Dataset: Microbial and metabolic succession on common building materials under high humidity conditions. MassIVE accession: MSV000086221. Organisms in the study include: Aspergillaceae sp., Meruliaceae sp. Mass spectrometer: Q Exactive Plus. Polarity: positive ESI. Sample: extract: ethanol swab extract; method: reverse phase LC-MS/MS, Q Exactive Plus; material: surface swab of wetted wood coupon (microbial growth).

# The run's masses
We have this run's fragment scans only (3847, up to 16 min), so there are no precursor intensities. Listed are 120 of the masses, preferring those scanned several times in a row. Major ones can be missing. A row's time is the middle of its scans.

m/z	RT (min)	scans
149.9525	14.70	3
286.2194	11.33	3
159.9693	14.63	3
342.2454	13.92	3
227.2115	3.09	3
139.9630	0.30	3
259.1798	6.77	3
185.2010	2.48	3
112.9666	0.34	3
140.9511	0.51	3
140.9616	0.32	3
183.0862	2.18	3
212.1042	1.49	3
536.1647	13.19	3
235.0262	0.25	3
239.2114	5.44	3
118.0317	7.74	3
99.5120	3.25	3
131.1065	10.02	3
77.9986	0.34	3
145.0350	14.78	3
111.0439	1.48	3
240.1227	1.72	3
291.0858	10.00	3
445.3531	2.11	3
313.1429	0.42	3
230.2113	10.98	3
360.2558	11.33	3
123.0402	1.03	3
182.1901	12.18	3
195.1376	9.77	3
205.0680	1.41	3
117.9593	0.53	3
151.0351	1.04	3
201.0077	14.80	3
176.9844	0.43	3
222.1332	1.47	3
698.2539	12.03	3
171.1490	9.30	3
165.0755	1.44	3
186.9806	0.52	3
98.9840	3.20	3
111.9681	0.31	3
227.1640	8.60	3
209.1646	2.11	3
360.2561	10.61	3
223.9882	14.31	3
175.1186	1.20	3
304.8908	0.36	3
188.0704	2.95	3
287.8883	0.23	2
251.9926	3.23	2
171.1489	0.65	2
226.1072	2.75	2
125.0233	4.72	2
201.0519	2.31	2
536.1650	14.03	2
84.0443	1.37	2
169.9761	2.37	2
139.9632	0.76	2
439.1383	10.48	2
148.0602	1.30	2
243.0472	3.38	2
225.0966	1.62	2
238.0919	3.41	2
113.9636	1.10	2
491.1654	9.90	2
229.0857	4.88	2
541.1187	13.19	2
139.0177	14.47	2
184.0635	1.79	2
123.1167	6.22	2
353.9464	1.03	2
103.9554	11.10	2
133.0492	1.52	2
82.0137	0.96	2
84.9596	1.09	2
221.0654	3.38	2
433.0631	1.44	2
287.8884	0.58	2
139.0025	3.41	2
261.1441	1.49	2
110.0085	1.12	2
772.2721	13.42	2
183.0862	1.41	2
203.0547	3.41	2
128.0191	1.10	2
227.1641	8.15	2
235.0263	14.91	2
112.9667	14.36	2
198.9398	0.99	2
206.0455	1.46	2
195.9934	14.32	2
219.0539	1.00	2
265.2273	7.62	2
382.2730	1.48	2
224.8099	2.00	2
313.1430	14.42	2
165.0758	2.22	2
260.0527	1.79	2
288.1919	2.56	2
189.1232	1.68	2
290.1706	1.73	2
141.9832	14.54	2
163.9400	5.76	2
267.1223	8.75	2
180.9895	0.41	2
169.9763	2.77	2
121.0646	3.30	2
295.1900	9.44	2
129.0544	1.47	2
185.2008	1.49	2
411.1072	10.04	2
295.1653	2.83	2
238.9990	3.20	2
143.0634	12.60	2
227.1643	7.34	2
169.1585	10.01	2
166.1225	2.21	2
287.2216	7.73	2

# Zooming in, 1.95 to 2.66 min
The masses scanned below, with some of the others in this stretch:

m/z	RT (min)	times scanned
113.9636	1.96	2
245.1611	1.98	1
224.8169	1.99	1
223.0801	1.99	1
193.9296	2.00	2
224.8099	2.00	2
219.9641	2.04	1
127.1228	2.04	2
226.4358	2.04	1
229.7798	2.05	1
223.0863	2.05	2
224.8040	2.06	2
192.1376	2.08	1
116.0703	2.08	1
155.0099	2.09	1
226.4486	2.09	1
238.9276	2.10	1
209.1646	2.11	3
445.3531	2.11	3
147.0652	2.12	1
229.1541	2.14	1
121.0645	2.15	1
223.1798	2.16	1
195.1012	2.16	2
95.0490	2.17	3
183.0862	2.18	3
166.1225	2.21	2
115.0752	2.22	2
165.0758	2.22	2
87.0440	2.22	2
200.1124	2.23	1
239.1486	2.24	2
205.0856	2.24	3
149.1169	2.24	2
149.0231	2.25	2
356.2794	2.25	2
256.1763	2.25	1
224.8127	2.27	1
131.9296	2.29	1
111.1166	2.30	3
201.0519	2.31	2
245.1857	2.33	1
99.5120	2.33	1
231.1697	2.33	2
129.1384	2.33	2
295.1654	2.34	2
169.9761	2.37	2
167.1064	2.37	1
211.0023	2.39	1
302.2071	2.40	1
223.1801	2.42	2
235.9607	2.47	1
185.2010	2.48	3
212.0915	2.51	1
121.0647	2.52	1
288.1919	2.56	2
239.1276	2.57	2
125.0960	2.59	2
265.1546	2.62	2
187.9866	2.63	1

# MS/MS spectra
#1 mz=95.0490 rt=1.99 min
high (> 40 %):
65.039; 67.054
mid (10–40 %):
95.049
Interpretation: C6H7O+; most likely C6H6O as [M+H]+. No structure assigned. Confidence 0.78.
Fragment ions: 95.049 C6H7O+ precursor; 67.054 C5H7+ (CO lost); 65.039 C5H5+ (CH2O lost)

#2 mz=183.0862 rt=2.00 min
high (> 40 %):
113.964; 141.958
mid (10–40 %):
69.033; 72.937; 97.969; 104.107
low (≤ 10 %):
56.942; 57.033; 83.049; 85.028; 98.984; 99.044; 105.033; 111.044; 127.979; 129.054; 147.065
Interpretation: The ion is C6H15O6+. Some main peaks are unassigned, so the spectrum may be mixed.

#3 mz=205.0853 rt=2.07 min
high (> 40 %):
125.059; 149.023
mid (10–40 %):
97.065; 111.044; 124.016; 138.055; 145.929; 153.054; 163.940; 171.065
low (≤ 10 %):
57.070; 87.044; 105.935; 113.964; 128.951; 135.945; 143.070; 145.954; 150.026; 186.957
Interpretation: Tentatively Monobutyl phthalate, CCCCOC(=O)c1ccccc1C(=O)O or a related isomer (C12H14O4, [M+H-H2O]+). Confidence 0.52.
Structure candidates for C12H14O4 [M+H-H2O]+, most likely first: Monobutyl phthalate, CCCCOC(=O)c1ccccc1C(=O)O, p=47%; Diethyl phthalate, CCOC(=O)c1ccccc1C(=O)OCC, p=10%; something else, p=43%
Fragment ions: 153.054 C8H9O3+ (C4H4 lost); 149.023 C8H5O3+ (C4H8 lost); 125.059 C7H9O2+ (C5H4O lost); 124.016 C6H4O3+•; 111.044 C6H7O2+ (C6H6O lost); 97.065 C6H9O+ (C6H4O2 lost); 57.070 C4H9+ (C8H4O3 lost)

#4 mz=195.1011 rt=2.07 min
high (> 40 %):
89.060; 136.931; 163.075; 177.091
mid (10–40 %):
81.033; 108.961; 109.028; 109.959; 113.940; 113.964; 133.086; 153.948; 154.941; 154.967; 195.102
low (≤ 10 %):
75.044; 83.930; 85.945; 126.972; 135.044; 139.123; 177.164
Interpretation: C11H15O3+; most likely C11H14O3 as [M+H]+. No structure assigned. Confidence 0.89.
Fragment ions: 195.102 C11H15O3+ precursor; 177.091 C11H13O2+ (H2O lost); 163.075 C10H11O2+ (CH4O lost); 135.044 C8H7O2+ (C3H8O lost); 109.028 C6H5O2+ (C5H10O lost); 81.033 C5H5O+ (C6H10O2 lost); 75.044 C3H7O2+ (C8H8O lost)

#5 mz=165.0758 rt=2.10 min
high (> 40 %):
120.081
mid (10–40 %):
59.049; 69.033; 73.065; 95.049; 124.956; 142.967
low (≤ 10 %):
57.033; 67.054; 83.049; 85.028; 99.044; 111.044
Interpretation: Low-mass fragments fit 73.065 C4H9O+, 59.049 C3H7O+. No confident formula. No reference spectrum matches.

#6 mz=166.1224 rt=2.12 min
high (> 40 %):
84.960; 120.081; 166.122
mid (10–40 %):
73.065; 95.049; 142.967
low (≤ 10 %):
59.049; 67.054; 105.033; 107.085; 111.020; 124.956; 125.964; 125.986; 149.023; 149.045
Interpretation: Best ion formula, uncertain: C10H16NO+.

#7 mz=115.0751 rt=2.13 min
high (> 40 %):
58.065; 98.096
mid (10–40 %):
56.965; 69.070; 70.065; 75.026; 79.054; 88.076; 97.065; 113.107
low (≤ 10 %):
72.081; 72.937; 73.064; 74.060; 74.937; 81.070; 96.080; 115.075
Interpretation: Losses from the precursor: H2O to 97.065, 2 H2O to 79.054, CH2O2 to 69.070. Low-mass fragments fit 97.065 C6H9O+, 81.070 C6H9+, 73.064 C4H9O+, 70.065 C4H8N+, 69.070 C5H9+, 58.065 C3H8N+. Commonly read as 70.065 (proline immonium), though other structures fit. No confident formula. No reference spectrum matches.

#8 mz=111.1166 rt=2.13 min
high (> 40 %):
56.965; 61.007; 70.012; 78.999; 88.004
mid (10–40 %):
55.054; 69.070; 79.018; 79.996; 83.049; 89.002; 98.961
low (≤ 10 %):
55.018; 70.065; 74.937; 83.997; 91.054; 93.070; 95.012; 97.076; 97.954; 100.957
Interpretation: Best ion formula, uncertain: C8H15+. This scan alone may not settle the call. Some main peaks are unassigned, so the spectrum may be mixed.

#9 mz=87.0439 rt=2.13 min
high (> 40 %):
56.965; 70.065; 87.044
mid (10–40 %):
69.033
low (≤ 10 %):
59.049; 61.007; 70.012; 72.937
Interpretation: Losses from the precursor: H2O to 69.033. Low-mass fragments fit 69.033 C4H5O+, 59.049 C3H7O+. No confident formula. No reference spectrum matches.

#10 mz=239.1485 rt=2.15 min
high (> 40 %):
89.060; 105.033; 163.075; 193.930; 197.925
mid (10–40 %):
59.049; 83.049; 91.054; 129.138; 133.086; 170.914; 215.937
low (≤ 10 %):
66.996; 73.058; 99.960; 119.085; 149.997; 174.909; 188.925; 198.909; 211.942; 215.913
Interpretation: Best ion formula, uncertain: C10H23O6+. This scan alone may not settle the call. Some main peaks are unassigned, so the spectrum may be mixed.

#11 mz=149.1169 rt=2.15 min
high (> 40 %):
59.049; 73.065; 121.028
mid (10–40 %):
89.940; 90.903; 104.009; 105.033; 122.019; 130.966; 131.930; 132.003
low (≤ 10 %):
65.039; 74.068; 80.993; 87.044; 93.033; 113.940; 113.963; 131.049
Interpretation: C7H17O3+; most likely C7H16O3 as [M+H]+. No structure assigned.

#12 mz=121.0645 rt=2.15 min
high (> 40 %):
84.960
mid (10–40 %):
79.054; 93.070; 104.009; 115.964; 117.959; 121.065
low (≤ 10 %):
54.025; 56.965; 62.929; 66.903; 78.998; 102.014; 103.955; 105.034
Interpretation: The ion is C8H9O+. This scan alone may not settle the call. Some main peaks are unassigned, so the spectrum may be mixed.

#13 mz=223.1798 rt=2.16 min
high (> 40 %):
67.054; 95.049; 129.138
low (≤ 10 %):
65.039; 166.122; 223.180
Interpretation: C13H23N2O+; most likely C13H22N2O as [M+H]+. No structure assigned. Confidence 0.98.
Structure candidates for C13H22N2O [M+H]+, most likely first: Nigragillin, CC=CC=CC(=O)N1CC(C)N(C)CC1C, p=28%; 1-(2,4,6-trimethylpiperazin-1-yl)hexa-2,4-dien-1-one, CC=CC=CC(=O)N1C(C)CN(C)CC1C, p=10%; something else, p=62%
Fragment ions: 223.180 C13H23N2O+ precursor; 129.138 C7H17N2+ (C6H6O lost); 95.049 C6H7O+ (C7H16N2 lost); 67.054 C5H7+ (C8H16N2O lost)

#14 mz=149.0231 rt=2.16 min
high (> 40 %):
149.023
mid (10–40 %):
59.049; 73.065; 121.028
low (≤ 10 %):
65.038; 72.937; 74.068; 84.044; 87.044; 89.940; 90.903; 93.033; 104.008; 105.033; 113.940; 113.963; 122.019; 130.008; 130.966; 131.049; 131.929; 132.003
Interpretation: Best ion formula, uncertain: C8H5O3+. Possibly formed in the source.

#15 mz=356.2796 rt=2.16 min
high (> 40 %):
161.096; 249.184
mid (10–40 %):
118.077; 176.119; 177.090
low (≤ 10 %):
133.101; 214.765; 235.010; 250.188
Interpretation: [M+NH4]+ of C20H34O4; best candidate, uncertain: 1,4-bis(2-tert-butylperoxypropan-2-yl)benzene, CC(C)(C)OOC(C)(C)c1ccc(C(C)(C)OOC(C)(C)C)cc1. Confidence 0.56.
Structure candidates for C20H34O4 [M+NH4]+, most likely first: 1,4-bis(2-tert-butylperoxypropan-2-yl)benzene, CC(C)(C)OOC(C)(C)c1ccc(C(C)(C)OOC(C)(C)C)cc1, p=56%; something else, p=44%
Fragment ions: 177.090 C11H13O2+; 176.119 C12H16O+•; 161.096 C11H13O+; 118.077 C9H10+•

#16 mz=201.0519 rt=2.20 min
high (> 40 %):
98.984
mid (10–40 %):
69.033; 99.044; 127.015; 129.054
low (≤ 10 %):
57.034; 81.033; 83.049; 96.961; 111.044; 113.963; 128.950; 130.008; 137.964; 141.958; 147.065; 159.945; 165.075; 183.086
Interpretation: C5H14O6P+; most likely C5H13O6P as [M+H]+. No structure assigned. Confidence 0.91.
Structure candidates for C5H13O6P [M+H]+, most likely first: 1,3-dihydroxypropan-2-yl ethyl hydrogen phosphate, CCOP(=O)(O)OC(CO)CO, p=13%; 2,3-dihydroxypropyl ethyl hydrogen phosphate, CCOP(=O)(O)OCC(O)CO, p=11%; something else, p=76%
Fragment ions: 127.015 C2H8O4P+ (C3H6O2 lost); 99.044 C5H7O2+; 98.984 H4O4P+ (C5H10O2 lost); 83.049 C5H7O+; 81.033 C5H5O+; 69.033 C4H5O+; 57.034 C3H5O+

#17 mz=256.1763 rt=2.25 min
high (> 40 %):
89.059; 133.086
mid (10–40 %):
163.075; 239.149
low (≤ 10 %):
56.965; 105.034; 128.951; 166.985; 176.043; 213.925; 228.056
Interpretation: [M+NH4]+ of C10H22O6; best candidate, uncertain: pentaethylene glycol, OCCOCCOCCOCCOCCO. Confidence 0.63. Likely class: Organooxygen compounds.
Structure candidates for C10H22O6 [M+NH4]+, most likely first: pentaethylene glycol, OCCOCCOCCOCCOCCO, p=63%; something else, p=37%
Fragment ions: 239.149 C10H23O6+ (NH3 lost); 133.086 C6H13O3+; 105.034 C7H5O+; 89.059 C4H9O2+

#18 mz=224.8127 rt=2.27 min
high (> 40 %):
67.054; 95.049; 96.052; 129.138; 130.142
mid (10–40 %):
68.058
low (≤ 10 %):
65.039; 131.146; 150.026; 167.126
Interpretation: No confident formula. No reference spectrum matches.

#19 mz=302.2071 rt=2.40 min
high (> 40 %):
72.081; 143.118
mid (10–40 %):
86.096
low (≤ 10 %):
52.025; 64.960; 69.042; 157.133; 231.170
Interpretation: C14H28N3O4+; most likely C14H27N3O4 as [M+H]+. No structure assigned. Confidence 0.96.
Structure candidates for C14H27N3O4 [M+H]+, most likely first: Ala-Val-Ile, CCC(C)C(NC(=O)C(NC(=O)C(C)N)C(C)C)C(=O)O, p=17%; Ala-Val-Leu, CC(C)CC(NC(=O)C(NC(=O)C(C)N)C(C)C)C(=O)O, p=12%; something else, p=71%
Fragment ions: 231.170 C11H23N2O3+ (C3H5NO lost); 157.133 C8H17N2O+ (C6H11NO3 lost); 143.118 C7H15N2O+ (C7H13NO3 lost); 86.096 C5H12N+; 72.081 C4H10N+

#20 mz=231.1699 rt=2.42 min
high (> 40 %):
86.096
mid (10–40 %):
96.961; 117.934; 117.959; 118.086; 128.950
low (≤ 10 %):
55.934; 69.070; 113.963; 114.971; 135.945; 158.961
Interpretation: C11H23N2O3+; most likely C11H22N2O3 as [M+H]+. No structure assigned. Confidence 0.84. Likely class: Carboxylic acids and derivatives.
Structure candidates for C11H22N2O3 [M+H]+, most likely first: Leucylvaline, CC(C)CC(N)C(=O)NC(C(=O)O)C(C)C, p=10%; something else, p=90%
Fragment ions: 118.086 C5H12NO2+ (C6H11NO lost); 86.096 C5H12N+ (C6H11NO3 lost); 69.070 C5H9+ (C6H14N2O3 lost)

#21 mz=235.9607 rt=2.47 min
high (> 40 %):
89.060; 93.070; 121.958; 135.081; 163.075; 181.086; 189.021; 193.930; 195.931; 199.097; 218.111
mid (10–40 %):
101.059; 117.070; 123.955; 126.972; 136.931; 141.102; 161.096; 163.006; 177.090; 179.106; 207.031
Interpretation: No confident formula. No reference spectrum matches.

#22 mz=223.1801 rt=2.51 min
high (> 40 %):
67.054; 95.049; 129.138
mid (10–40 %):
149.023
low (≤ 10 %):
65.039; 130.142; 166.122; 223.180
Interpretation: C13H23N2O+; most likely C13H22N2O as [M+H]+. No structure assigned. Confidence 0.99.
Structure candidates for C13H22N2O [M+H]+, most likely first: Nigragillin, CC=CC=CC(=O)N1CC(C)N(C)CC1C, p=28%; 1-(2,4,6-trimethylpiperazin-1-yl)hexa-2,4-dien-1-one, CC=CC=CC(=O)N1C(C)CN(C)CC1C, p=10%; something else, p=62%
Fragment ions: 223.180 C13H23N2O+ precursor; 129.138 C7H17N2+ (C6H6O lost); 95.049 C6H7O+ (C7H16N2 lost); 67.054 C5H7+ (C8H16N2O lost)

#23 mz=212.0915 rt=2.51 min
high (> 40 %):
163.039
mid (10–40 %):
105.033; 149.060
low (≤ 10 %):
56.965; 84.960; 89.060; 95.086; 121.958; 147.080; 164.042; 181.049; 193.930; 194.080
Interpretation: The ion is C10H14NO4+. Confidence 0.99.
Fragment ions: 181.049 C9H9O4+ (CH5N lost); 163.039 C9H7O3+; 149.060 C9H9O2+ (CH5NO2 lost); 105.033 C7H5O+ (C3H9NO3 lost)

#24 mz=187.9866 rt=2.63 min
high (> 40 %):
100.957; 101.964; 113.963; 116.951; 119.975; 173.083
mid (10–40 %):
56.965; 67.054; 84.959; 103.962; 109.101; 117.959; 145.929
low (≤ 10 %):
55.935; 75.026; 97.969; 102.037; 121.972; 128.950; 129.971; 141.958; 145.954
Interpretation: Reads as inorganic or metal-containing ion. Confidence 0.80.

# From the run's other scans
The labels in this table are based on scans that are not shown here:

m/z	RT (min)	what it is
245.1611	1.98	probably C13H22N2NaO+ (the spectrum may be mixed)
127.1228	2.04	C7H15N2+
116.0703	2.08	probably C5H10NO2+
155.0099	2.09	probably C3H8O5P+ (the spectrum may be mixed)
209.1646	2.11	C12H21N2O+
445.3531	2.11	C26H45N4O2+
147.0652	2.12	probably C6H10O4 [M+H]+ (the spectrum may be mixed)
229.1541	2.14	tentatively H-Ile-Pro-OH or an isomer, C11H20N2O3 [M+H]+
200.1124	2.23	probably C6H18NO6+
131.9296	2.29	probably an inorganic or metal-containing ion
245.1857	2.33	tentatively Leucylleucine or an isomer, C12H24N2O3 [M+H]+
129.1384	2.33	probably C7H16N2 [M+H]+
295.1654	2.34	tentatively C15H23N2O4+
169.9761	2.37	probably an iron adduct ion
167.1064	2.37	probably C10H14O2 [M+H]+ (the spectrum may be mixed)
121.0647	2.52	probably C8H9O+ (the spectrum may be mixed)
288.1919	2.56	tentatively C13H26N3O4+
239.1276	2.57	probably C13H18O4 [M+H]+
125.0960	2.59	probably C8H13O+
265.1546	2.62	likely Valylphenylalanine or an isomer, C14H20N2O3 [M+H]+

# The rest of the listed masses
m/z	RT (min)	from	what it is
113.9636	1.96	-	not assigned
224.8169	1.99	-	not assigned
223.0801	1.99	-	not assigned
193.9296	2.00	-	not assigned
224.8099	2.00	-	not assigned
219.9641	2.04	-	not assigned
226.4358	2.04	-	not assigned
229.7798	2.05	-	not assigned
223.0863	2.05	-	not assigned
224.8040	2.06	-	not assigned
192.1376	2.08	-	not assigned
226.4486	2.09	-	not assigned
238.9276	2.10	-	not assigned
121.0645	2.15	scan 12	probably C8H9O+ (the spectrum may be mixed)
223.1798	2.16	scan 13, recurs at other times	probably C13H22N2O [M+H]+ (perhaps background, or a peak's tail)
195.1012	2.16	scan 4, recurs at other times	probably C11H14O3 [M+H]+ (perhaps background, or a peak's tail)
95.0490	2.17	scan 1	probably C6H6O [M+H]+
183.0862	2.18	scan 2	probably C6H15O6+ (the spectrum may be mixed)
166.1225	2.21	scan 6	tentatively C10H16NO+
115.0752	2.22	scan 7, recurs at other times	not assigned (perhaps background, or a peak's tail)
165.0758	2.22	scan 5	not assigned
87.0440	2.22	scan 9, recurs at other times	not assigned (perhaps background, or a peak's tail)
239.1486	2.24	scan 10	tentatively C10H23O6+ (the spectrum may be mixed)
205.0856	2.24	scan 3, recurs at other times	tentatively Monobutyl phthalate or an isomer, C12H14O4 [M+H-H2O]+, usually a lab contaminant (perhaps background, or a peak's tail)
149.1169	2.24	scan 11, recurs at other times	probably C7H16O3 [M+H]+ (perhaps background, or a peak's tail)
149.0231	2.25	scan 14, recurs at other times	tentatively C8H5O3+ (perhaps background, or a peak's tail)
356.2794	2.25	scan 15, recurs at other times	tentatively 1,4-bis(2-tert-butylperoxypropan-2-yl)benzene, C20H34O4 [M+NH4]+, usually a lab contaminant (perhaps background, or a peak's tail)
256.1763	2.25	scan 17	tentatively pentaethylene glycol, C10H22O6 [M+NH4]+, usually a lab contaminant
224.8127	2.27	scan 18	not assigned
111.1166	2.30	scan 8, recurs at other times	tentatively C8H15+ (the spectrum may be mixed) (perhaps background, or a peak's tail)
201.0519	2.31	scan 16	probably C5H13O6P [M+H]+
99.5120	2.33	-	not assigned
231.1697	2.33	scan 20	probably C11H22N2O3 [M+H]+
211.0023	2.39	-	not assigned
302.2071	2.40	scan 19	probably C14H27N3O4 [M+H]+
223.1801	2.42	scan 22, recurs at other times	probably C13H22N2O [M+H]+ (perhaps background, or a peak's tail)
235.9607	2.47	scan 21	not assigned
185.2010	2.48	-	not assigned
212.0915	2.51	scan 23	C10H14NO4+
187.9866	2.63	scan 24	probably an inorganic or metal-containing ion